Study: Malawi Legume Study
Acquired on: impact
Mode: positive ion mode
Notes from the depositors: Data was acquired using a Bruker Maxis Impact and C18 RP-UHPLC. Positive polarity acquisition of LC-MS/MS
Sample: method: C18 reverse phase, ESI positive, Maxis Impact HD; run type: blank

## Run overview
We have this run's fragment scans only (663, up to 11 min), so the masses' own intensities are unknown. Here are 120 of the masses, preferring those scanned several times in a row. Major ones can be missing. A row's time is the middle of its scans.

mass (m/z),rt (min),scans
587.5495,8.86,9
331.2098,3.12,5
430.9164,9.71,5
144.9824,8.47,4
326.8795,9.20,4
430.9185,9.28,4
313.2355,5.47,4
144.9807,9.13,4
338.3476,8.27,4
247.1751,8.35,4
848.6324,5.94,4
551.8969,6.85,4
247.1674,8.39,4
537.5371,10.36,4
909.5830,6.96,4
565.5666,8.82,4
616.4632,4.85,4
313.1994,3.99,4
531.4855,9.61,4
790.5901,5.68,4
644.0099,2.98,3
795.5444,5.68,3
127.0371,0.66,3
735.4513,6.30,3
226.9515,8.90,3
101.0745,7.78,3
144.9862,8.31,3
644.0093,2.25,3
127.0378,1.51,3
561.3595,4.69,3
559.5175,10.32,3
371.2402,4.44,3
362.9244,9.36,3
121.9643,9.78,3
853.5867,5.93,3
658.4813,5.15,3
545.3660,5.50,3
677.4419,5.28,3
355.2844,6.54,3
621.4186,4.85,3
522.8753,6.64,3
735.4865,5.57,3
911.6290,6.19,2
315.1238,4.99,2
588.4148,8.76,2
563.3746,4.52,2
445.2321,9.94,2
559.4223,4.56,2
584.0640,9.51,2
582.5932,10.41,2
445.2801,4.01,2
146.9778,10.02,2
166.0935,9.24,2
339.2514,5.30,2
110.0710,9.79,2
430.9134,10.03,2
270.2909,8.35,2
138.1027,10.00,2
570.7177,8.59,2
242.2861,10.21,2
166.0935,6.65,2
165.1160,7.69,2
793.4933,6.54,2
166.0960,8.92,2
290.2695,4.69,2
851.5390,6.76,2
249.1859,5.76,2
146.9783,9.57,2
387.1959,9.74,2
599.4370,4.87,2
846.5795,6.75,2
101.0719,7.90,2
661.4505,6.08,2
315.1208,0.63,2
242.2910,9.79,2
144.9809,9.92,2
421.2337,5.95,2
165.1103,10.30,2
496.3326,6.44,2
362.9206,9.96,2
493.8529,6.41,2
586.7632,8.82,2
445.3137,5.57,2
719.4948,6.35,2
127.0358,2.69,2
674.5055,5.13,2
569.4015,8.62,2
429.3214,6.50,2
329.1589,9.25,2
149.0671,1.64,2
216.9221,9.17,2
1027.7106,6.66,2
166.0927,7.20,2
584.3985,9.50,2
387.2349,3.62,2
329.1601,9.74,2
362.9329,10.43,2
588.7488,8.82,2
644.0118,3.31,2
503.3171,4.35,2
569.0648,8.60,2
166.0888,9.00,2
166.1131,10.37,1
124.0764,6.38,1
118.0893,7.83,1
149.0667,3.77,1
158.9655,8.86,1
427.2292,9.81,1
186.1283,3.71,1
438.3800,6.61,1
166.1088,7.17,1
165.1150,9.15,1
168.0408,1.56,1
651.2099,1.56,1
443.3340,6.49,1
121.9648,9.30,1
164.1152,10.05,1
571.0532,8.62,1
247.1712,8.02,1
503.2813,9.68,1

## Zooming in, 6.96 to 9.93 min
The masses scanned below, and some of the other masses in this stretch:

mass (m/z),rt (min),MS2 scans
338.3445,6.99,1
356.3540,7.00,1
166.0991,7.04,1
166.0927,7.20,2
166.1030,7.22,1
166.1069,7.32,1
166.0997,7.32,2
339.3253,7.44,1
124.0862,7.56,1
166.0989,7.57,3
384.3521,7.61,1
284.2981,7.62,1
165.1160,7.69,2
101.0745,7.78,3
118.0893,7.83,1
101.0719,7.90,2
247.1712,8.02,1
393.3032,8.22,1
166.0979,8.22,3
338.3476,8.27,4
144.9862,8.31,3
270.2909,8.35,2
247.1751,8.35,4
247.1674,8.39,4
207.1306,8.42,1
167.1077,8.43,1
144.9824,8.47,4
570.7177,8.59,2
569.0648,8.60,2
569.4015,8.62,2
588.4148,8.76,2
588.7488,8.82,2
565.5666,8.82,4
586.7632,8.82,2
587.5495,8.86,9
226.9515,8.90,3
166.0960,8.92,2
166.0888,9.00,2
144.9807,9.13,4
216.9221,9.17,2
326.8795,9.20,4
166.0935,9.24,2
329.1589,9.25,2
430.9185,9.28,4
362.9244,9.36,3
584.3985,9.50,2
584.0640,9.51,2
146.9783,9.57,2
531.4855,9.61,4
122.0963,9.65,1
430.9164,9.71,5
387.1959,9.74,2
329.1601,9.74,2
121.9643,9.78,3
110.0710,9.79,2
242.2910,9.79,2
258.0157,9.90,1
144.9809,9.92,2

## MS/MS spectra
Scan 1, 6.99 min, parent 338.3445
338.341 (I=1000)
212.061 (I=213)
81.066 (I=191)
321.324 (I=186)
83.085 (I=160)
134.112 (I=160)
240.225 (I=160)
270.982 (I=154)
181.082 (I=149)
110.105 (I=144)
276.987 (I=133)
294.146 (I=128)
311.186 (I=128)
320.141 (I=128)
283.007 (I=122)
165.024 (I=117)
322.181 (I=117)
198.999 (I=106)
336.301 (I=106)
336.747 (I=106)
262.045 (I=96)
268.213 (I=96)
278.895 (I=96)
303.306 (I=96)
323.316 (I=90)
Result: Best ion formula, uncertain: C22H44NO+. This scan alone may not settle the call.

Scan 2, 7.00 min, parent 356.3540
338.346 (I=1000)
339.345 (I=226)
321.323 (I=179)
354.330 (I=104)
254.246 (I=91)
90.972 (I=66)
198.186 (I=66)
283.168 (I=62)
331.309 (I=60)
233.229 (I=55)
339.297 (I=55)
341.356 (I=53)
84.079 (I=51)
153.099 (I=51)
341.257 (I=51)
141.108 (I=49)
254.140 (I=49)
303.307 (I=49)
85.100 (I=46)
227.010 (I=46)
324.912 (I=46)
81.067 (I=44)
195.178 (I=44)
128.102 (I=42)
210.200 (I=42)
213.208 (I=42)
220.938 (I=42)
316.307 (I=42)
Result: Best ion formula, uncertain: C22H46NO2+.

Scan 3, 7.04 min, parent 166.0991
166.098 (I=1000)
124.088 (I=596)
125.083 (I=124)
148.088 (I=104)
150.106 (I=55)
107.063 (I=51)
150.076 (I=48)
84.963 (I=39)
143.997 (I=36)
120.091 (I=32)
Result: Likely formula C8H11N3O ([M+H]+, ion C8H12N3O+).

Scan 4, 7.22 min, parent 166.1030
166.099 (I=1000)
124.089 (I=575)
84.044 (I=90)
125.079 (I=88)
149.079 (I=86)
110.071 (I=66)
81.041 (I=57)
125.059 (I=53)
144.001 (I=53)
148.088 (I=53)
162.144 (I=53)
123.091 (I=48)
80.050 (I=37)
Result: Not annotated.

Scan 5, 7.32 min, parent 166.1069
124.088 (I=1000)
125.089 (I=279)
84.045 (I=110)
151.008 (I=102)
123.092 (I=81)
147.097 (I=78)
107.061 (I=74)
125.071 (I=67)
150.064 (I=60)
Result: Unassigned.

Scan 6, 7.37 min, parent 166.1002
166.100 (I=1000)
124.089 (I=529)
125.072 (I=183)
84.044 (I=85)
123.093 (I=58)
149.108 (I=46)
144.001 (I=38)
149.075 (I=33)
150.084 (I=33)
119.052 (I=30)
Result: Losses from the precursor: C2H2O to 124.089. By mass alone: 125.072 C6H9N2O+, 123.093 C7H11N2+.

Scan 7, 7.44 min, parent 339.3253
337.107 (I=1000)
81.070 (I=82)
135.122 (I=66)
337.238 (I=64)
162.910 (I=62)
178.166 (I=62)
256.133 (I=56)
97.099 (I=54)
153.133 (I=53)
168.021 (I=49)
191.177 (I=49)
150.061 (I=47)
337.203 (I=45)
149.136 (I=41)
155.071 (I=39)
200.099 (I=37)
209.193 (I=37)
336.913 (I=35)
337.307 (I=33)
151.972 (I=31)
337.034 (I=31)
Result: The ion is C22H43O2+. This scan alone may not settle the call. Much of the strong signal is not assigned to this ion.

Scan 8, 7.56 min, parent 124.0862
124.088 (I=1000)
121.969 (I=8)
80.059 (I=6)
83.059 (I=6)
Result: The ion is C6H10N3+. This scan alone may not settle the call.

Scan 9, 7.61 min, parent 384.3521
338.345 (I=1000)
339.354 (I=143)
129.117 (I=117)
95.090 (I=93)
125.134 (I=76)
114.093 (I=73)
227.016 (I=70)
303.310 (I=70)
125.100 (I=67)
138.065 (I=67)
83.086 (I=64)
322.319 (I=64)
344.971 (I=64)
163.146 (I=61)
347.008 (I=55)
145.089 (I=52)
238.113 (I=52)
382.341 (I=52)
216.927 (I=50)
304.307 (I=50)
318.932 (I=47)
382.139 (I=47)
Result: Losses from the precursor: CH2O2 to 338.345. By mass alone: 83.086 C6H11+.

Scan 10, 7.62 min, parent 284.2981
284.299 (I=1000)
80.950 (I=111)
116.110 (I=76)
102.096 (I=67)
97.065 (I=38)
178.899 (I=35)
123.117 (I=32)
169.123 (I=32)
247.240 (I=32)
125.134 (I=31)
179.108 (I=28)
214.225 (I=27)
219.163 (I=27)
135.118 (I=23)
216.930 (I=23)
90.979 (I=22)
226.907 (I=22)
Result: No annotation.

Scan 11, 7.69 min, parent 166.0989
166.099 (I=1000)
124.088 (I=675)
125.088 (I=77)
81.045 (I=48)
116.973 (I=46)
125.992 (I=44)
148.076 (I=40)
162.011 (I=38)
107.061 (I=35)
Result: Losses from the precursor: C2H2O to 124.088. By mass alone: 81.045 C4H5N2+.

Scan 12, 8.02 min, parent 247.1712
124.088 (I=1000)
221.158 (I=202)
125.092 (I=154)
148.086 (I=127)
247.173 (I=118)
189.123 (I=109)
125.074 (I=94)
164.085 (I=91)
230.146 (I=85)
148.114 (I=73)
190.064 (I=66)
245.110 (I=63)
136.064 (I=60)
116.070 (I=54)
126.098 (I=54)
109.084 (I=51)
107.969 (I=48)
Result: Best ion formula, uncertain: C16H23O2+. This scan alone may not settle the call. Estimated probability 0.85.

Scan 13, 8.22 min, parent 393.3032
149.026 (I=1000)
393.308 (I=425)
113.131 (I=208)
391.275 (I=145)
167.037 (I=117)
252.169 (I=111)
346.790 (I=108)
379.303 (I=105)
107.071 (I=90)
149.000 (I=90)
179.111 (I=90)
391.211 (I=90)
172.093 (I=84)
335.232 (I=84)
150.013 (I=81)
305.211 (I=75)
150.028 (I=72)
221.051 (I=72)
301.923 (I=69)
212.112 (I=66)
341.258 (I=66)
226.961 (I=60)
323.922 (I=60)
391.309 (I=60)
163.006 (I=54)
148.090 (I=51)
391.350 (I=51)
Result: Best ion formula, uncertain: C24H41O4+. This scan alone may not settle the call. Much of the strong signal is not assigned to this ion.

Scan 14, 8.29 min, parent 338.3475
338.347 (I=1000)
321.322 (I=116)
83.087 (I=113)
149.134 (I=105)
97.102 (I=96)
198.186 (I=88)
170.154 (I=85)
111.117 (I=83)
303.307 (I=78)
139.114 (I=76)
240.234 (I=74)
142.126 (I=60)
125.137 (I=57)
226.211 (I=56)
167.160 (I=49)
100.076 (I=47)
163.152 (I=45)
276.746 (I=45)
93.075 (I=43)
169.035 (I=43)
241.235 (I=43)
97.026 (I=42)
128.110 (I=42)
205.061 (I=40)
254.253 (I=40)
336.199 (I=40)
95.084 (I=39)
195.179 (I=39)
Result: Losses from the precursor: NH3 to 321.322. By mass alone: 111.117 C8H15+, 100.076 C5H10NO+, 97.102 C7H13+.

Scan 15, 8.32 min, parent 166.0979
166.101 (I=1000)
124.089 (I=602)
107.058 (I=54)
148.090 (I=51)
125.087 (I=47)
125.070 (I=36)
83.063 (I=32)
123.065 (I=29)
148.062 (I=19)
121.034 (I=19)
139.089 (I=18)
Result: Candidate ion formulas, none certain: C8H12N3O+, score 0.64. The first would be C8H11N3O as [M+H]+.

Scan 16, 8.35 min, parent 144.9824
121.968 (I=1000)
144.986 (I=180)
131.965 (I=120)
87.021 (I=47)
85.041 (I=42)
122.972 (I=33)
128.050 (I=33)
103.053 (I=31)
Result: Reads as inorganic or metal-containing ion. Estimated probability 0.80.

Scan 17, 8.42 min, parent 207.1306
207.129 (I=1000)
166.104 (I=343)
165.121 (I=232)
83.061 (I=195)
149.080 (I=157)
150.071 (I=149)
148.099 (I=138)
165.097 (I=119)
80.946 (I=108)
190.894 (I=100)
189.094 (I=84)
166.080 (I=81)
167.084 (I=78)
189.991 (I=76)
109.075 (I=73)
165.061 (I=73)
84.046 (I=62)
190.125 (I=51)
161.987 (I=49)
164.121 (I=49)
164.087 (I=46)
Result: Losses from the precursor: C2H2O to 165.121.

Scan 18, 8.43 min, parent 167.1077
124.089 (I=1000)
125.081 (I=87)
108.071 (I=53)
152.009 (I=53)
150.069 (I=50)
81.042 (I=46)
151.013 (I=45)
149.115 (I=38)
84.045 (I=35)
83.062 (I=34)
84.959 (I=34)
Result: Best ion formula, uncertain: C10H15O2+. This scan alone may not settle the call. Estimated probability 0.62.
Ranked candidates for C10H14O2 [M+H]+: 2-methoxy-4-propylphenol, CCCc1ccc(O)c(OC)c1 0.12 | 1-(2-methoxy-1-methylcyclohexa-2,5-dien-1-yl)ethanone, COC1=CCC=CC1(C)C(C)=O 0.03 | not listed 0.85

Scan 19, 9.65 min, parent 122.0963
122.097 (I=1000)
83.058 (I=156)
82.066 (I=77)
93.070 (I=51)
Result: Likely formula C8H11N ([M+H]+, ion C8H12N+).

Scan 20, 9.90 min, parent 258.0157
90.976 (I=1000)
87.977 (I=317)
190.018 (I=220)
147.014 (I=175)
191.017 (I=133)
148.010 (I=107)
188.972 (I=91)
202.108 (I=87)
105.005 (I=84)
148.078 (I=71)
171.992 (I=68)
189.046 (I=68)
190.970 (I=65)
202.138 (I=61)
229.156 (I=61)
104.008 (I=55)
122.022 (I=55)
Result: Reads as inorganic or metal-containing ion. Estimated probability 0.80.

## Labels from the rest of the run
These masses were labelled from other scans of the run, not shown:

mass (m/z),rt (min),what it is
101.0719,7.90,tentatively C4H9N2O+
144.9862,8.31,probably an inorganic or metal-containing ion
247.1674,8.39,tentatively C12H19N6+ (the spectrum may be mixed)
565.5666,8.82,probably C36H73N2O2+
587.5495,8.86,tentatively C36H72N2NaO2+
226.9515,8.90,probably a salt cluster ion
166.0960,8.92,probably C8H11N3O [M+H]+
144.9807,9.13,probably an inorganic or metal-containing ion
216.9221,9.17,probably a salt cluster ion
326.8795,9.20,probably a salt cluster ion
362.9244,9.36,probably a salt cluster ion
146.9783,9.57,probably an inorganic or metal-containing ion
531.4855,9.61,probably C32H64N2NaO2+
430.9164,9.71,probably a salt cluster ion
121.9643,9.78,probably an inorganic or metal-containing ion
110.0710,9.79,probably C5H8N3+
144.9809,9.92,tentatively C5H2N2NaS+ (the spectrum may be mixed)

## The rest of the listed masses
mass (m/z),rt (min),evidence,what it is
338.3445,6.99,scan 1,tentatively C22H44NO+
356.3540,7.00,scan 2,tentatively C22H46NO2+
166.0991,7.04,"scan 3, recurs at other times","probably C8H11N3O [M+H]+ (perhaps background, or a peak's tail)"
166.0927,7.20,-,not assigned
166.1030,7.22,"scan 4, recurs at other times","not assigned (perhaps background, or a peak's tail)"
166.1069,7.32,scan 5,not assigned
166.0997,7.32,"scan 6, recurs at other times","not assigned (perhaps background, or a peak's tail)"
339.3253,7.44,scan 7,probably C22H43O2+ (the spectrum may be mixed)
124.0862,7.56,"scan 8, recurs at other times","probably C6H10N3+ (perhaps background, or a peak's tail)"
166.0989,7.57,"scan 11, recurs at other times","not assigned (perhaps background, or a peak's tail)"
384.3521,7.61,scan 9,not assigned
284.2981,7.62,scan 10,not assigned
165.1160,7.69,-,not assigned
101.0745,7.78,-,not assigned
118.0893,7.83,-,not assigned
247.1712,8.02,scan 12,tentatively C16H23O2+
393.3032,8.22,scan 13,tentatively C24H41O4+ (the spectrum may be mixed)
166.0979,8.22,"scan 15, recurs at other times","not assigned (perhaps background, or a peak's tail)"
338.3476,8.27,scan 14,not assigned
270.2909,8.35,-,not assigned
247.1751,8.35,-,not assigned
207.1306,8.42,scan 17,not assigned
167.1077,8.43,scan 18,tentatively C10H15O2+
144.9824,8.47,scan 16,probably an inorganic or metal-containing ion
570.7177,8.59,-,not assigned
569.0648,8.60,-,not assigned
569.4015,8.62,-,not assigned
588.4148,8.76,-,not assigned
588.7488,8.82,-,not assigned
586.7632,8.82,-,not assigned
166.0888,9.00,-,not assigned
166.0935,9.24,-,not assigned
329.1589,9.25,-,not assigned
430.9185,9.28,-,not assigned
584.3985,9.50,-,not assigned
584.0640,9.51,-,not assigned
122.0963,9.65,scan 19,probably C8H11N [M+H]+
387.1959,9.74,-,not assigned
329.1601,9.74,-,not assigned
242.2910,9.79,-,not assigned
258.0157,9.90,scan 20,probably an inorganic or metal-containing ion